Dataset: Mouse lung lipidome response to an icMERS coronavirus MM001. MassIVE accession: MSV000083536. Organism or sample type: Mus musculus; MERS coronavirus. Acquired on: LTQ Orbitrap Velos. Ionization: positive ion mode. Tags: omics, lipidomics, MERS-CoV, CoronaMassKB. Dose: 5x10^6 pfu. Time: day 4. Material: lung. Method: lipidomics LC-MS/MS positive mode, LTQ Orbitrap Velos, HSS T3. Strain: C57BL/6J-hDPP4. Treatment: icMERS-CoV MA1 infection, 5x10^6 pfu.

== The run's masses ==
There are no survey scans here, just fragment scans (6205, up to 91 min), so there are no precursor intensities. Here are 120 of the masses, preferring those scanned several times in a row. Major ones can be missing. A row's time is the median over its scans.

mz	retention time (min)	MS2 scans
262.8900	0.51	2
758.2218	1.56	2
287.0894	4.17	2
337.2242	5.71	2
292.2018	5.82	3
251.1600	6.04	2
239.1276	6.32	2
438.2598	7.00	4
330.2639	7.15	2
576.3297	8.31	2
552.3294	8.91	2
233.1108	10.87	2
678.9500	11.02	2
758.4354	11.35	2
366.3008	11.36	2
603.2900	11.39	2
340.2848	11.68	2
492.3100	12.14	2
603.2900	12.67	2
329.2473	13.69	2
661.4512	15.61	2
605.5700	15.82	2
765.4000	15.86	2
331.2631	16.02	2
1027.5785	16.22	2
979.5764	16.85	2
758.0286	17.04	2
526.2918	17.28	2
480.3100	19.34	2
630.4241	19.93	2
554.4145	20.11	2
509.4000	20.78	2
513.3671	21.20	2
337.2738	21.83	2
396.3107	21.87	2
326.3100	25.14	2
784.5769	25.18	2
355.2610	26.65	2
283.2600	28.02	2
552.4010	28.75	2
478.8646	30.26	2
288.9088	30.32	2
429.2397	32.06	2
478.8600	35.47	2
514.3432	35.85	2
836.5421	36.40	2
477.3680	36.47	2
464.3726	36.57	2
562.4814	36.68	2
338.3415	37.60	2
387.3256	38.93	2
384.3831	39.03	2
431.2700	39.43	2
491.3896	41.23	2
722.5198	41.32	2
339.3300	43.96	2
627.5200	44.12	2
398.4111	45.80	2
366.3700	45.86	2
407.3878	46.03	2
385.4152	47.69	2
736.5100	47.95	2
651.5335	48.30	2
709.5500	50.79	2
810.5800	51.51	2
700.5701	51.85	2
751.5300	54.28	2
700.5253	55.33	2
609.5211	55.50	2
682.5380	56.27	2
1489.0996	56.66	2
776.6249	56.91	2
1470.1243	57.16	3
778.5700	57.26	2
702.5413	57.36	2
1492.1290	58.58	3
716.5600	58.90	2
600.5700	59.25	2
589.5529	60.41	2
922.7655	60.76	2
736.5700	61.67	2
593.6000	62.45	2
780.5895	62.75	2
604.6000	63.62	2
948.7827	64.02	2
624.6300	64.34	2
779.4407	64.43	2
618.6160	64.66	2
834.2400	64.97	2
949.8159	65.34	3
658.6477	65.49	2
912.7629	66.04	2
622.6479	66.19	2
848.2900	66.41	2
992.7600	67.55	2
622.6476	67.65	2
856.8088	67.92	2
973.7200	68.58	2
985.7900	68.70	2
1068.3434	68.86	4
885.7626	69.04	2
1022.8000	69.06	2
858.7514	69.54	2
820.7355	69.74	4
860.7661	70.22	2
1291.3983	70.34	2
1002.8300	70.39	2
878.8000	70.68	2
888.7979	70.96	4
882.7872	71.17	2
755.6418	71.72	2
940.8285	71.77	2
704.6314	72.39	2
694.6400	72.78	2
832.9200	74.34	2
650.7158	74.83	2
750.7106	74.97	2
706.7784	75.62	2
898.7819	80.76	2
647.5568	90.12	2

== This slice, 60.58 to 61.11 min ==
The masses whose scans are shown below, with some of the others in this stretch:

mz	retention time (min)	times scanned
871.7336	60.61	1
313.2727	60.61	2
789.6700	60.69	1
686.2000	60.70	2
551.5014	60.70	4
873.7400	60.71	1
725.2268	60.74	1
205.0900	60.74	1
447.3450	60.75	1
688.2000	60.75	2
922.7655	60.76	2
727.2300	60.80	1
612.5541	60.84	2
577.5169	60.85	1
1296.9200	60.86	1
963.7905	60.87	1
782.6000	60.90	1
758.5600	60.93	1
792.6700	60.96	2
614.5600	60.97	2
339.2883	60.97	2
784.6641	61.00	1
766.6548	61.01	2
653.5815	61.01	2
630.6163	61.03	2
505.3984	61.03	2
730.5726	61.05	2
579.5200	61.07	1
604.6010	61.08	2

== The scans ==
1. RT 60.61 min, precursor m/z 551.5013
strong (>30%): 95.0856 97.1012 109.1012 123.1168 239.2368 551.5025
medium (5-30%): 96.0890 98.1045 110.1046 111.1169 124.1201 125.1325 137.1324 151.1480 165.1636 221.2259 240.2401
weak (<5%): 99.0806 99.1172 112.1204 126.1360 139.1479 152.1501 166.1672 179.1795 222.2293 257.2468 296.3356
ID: The ion is C35H67O4+. (p = 1.00). Class: Glycerolipids.
Assigned peaks:
  95.0856: C7H11+
  97.1012: C7H13+
  109.1012: C8H13+
  111.1169: C8H15+
  123.1168: C9H15+
  125.1325: C9H17+
  137.1324: C10H17+
  151.1480: C11H19+
  165.1636: C12H21+
  221.2259: C16H29+
  239.2368: C16H31O+
  551.5025: C35H67O4+ (precursor)

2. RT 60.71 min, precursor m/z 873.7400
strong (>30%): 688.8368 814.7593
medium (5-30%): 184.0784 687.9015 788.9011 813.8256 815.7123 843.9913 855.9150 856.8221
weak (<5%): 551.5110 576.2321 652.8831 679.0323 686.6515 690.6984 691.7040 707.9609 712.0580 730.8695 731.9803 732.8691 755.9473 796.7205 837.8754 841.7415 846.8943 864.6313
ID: Ion formula probably C50H102N2O7P+. Much of the strong signal is not assigned to this ion.

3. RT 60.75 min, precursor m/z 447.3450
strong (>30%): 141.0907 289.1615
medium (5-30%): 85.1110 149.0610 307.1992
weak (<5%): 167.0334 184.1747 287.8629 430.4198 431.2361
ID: Ion formula probably C28H47O4+. Much of the strong signal is not assigned to this ion.

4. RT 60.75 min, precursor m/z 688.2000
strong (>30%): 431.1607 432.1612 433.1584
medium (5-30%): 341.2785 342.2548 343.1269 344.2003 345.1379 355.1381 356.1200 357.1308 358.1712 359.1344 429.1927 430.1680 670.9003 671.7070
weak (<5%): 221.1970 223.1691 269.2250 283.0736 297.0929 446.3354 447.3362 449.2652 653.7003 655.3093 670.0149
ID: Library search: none. Formula candidates: C36H34NO13+ 0.28.

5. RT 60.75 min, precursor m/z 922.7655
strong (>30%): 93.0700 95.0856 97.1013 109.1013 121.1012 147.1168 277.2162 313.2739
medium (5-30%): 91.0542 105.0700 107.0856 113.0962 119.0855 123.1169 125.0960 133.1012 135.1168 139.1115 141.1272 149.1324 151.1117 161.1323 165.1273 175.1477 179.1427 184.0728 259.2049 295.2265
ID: Ion formula probably C55H104NO9+.
Assigned peaks:
  91.0542: C7H7+
  93.0700: C7H9+
  95.0856: C7H11+
  97.1013: C7H13+
  105.0700: C8H9+
  107.0856: C8H11+
  109.1013: C8H13+
  113.0962: C7H13O+
  119.0855: C9H11+
  121.1012: C9H13+
  123.1169: C9H15+
  125.0960: C8H13O+
  133.1012: C10H13+
  135.1168: C10H15+
  139.1115: C9H15O+
  141.1272: C9H17O+
  147.1168: C11H15+
  149.1324: C11H17+
  151.1117: C10H15O+
  161.1323: C12H17+
  165.1273: C11H17O+
  175.1477: C13H19+
  179.1427: C12H19O+
  259.2049: C18H27O+
  277.2162: C18H29O2+
  295.2265: C18H31O3+
  313.2739: C19H37O3+

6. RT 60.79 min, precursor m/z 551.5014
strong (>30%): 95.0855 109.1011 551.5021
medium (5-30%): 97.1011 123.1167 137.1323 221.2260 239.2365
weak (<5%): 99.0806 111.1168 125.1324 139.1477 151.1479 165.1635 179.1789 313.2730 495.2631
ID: The ion is C35H67O4+. (p = 1.00). Class: Glycerolipids.
Assigned peaks:
  95.0855: C7H11+
  97.1011: C7H13+
  109.1011: C8H13+
  111.1168: C8H15+
  123.1167: C9H15+
  125.1324: C9H17+
  137.1323: C10H17+
  151.1479: C11H19+
  165.1635: C12H21+
  221.2260: C16H29+
  239.2365: C16H31O+
  551.5021: C35H67O4+ (precursor)

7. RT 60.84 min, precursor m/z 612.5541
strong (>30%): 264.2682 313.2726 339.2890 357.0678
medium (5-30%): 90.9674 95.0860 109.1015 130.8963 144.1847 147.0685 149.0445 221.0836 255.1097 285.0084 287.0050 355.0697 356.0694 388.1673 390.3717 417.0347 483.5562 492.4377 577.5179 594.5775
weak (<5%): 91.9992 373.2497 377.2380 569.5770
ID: The ion is C37H74NO5+. (p = 1.00). Class: Glycerolipids.
Assigned peaks:
  95.0860: C7H11+
  109.1015: C8H13+
  149.0445: C5H9O5+
  264.2682: C18H34N+
  313.2726: C19H37O3+
  339.2890: C21H39O3+
  577.5179: C37H69O4+ (H2O + NH3 lost)

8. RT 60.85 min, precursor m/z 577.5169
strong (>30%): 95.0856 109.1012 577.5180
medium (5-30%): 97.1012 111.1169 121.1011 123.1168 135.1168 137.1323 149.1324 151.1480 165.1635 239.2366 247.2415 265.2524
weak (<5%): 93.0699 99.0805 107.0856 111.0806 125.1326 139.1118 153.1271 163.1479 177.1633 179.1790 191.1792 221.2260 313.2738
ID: The ion is C37H69O4+. (p = 1.00).
Assigned peaks:
  93.0699: C7H9+
  95.0856: C7H11+
  97.1012: C7H13+
  99.0805: C6H11O+
  107.0856: C8H11+
  109.1012: C8H13+
  111.1169: C8H15+
  121.1011: C9H13+
  123.1168: C9H15+
  125.1326: C9H17+
  135.1168: C10H15+
  137.1323: C10H17+
  149.1324: C11H17+
  151.1480: C11H19+
  163.1479: C12H19+
  165.1635: C12H21+
  221.2260: C16H29+
  239.2366: C16H31O+
  247.2415: C18H31+
  265.2524: C18H33O+
  577.5180: C37H69O4+ (precursor)

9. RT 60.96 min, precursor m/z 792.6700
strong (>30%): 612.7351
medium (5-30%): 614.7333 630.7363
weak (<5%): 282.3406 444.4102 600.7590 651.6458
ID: The ion is C48H90NO7+. A better scan would help confirm this. Much of the strong signal is not assigned to this ion.

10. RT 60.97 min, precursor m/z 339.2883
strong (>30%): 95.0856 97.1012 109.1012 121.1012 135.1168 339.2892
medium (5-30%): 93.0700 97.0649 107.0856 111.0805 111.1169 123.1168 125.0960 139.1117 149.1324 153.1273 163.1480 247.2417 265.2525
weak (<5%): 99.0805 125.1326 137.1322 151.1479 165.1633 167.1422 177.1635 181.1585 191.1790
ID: The ion is C21H39O3+. A better scan would help confirm this. (p = 0.98).
Assigned peaks:
  93.0700: C7H9+
  95.0856: C7H11+
  97.0649: C6H9O+
  97.1012: C7H13+
  99.0805: C6H11O+
  107.0856: C8H11+
  109.1012: C8H13+
  111.0805: C7H11O+
  111.1169: C8H15+
  121.1012: C9H13+
  123.1168: C9H15+
  125.0960: C8H13O+
  135.1168: C10H15+
  137.1322: C10H17+
  139.1117: C9H15O+
  149.1324: C11H17+
  151.1479: C11H19+
  153.1273: C10H17O+
  163.1480: C12H19+
  165.1633: C12H21+
  167.1422: C11H19O+
  177.1635: C13H21+
  191.1790: C14H23+
  247.2417: C18H31+ (C3H8O3 lost)
  265.2525: C18H33O+ (C3H6O2 lost)
  339.2892: C21H39O3+ (precursor)

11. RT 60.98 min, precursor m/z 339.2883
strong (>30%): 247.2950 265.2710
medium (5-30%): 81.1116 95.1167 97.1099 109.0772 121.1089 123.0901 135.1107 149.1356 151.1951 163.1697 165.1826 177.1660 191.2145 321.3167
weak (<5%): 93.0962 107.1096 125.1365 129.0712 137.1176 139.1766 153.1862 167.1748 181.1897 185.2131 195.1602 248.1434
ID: The ion is C21H39O3+. A better scan would help confirm this. Much of the strong signal is not assigned to this ion.

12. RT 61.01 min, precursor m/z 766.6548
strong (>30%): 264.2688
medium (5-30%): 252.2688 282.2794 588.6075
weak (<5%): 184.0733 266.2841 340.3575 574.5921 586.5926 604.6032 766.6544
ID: Likely formula C46H89NO8 ([M+H-H2O]+, ion C46H88NO7+). (p = 0.99).
Assigned peaks:
  252.2688: C17H34N+
  264.2688: C18H34N+
  282.2794: C18H36NO+
  588.6075: C40H78NO+
  766.6544: C46H88NO7+ (precursor)

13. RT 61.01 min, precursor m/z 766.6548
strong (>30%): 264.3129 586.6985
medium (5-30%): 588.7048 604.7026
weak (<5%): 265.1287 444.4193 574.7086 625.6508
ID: The ion is C46H88NO7+. A better scan would help confirm this. Much of the strong signal is not assigned to this ion.

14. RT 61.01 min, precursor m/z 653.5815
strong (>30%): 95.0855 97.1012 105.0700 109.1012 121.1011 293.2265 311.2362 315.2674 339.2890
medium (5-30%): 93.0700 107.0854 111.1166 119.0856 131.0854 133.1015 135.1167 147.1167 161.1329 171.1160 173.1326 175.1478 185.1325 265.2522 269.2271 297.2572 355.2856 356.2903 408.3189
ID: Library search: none. Formula candidates: C39H77N2O5+ 0.43. Small ions: 173.1326 C13H17+, 161.1329 C12H17+, 147.1167 C11H15+, 135.1167 C10H15+, 133.1015 C10H13+, 131.0854 C10H11+, 121.1011 C9H13+, 119.0856 C9H11+, 111.1166 C8H15+, 109.1012 C8H13+, 107.0854 C8H11+, 105.0700 C8H9+, 97.1012 C7H13+, 95.0855 C7H11+, 93.0700 C7H9+.

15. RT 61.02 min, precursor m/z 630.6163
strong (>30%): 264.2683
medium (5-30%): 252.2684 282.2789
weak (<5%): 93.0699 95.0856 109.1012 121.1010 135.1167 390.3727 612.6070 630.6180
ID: ceramide; Cer 18:1;O2/24:1; C42H81NO3; [M+H-H2O]+.
Assigned peaks:
  252.2684: C17H34N+
  264.2683: C18H34N+
  282.2789: C18H36NO+
  612.6070: C42H78NO+ (H2O lost)
  630.6180: C42H80NO2+ (precursor)

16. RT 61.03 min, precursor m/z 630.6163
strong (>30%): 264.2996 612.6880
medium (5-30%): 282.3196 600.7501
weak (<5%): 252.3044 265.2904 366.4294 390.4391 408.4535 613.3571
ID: The ion is C42H80NO2+. A better scan would help confirm this. Much of the strong signal is not assigned to this ion.

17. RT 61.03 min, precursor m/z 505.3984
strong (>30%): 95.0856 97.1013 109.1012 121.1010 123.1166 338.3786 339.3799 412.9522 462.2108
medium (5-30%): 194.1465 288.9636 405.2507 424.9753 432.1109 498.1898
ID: Ion formula probably C30H53N2O4+. (p = 0.68).
Structure candidates for C30H52N2O4 [M+H]+, most likely first:
  bis(3-cyclohexyl-3-pentylazetidin-1-yl), CCCCCC1(C2CCCCC2)CN(OC(=O)C(=O)ON2CC(CCCCC)(C3CCCCC3)C2)C1: 14%
  none of these: 86%
Assigned peaks:
  95.0856: C7H11+
  97.1013: C7H13+
  109.1012: C8H13+
  121.1010: C9H13+
  123.1166: C9H15+
  338.3786: C23H48N+

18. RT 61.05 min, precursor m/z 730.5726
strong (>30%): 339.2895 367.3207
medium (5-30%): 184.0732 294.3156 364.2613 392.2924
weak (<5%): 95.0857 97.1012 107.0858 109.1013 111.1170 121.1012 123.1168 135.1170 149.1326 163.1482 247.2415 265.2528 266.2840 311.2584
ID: The ion is C41H81NO7P+. (p = 0.99).
Assigned peaks:
  184.0732: C5H15NO4P+
  294.3156: C20H40N+
  339.2895: C21H39O3+
  367.3207: C23H43O3+

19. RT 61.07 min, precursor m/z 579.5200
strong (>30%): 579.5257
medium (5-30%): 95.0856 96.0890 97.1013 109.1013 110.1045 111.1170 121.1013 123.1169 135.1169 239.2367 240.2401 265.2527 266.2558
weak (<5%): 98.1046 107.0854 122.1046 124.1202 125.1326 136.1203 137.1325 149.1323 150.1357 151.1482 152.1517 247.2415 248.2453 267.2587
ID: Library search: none. No formula scored well. Small ions: 151.1482 C11H19+, 149.1323 C11H17+, 137.1325 C10H17+, 135.1169 C10H15+, 125.1326 C9H17+, 123.1169 C9H15+, 121.1013 C9H13+, 111.1170 C8H15+, 109.1013 C8H13+, 107.0854 C8H11+, 97.1013 C7H13+, 95.0856 C7H11+.

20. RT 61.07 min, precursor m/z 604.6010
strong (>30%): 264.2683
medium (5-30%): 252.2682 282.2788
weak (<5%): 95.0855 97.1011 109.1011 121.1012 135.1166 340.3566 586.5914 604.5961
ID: Cer 18:1;O2/22:0, C40H79NO3, [M+H-H2O]+; ceramide by its class-specific fragments.
Assigned peaks:
  252.2682: C17H34N+
  264.2683: C18H34N+
  282.2788: C18H36NO+
  604.5961: C40H78NO2+ (precursor)

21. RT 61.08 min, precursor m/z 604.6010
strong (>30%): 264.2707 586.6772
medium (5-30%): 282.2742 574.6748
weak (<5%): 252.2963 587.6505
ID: Lipid: Cer 18:1;O2/22:0 (C40H79NO3, [M+H-H2O]+). Double-bond positions are not determined.

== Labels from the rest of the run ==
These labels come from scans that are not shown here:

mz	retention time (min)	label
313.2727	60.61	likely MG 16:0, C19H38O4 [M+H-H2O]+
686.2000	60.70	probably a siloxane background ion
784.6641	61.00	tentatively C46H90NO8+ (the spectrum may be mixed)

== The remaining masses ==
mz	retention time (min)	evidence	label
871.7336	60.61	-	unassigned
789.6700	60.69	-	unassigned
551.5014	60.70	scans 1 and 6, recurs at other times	C35H67O4+ (perhaps background, or a peak's tail)
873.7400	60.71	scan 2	tentatively C50H102N2O7P+ (the spectrum may be mixed)
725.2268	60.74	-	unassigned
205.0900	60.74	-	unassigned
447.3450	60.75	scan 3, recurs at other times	tentatively C28H47O4+ (the spectrum may be mixed) (perhaps background, or a peak's tail)
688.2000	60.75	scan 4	unassigned
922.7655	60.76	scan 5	tentatively C55H104NO9+
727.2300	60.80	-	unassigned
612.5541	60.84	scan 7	C37H74NO5+
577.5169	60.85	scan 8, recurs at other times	C37H69O4+ (perhaps background, or a peak's tail)
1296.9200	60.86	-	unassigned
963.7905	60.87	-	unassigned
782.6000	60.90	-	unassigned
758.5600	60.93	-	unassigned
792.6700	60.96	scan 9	probably C48H90NO7+ (the spectrum may be mixed)
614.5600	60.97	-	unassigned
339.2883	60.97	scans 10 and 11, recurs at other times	probably C21H39O3+ (perhaps background, or a peak's tail)
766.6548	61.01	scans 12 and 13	probably C46H89NO8 [M+H-H2O]+
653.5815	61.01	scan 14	unassigned
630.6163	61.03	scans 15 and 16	Cer 18:1;O2/24:1, C42H81NO3 [M+H-H2O]+
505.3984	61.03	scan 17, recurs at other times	tentatively C30H53N2O4+ (perhaps background, or a peak's tail)
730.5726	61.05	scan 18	C41H81NO7P+
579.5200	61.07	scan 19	unassigned
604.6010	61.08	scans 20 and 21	Cer 18:1;O2/22:0, C40H79NO3 [M+H-H2O]+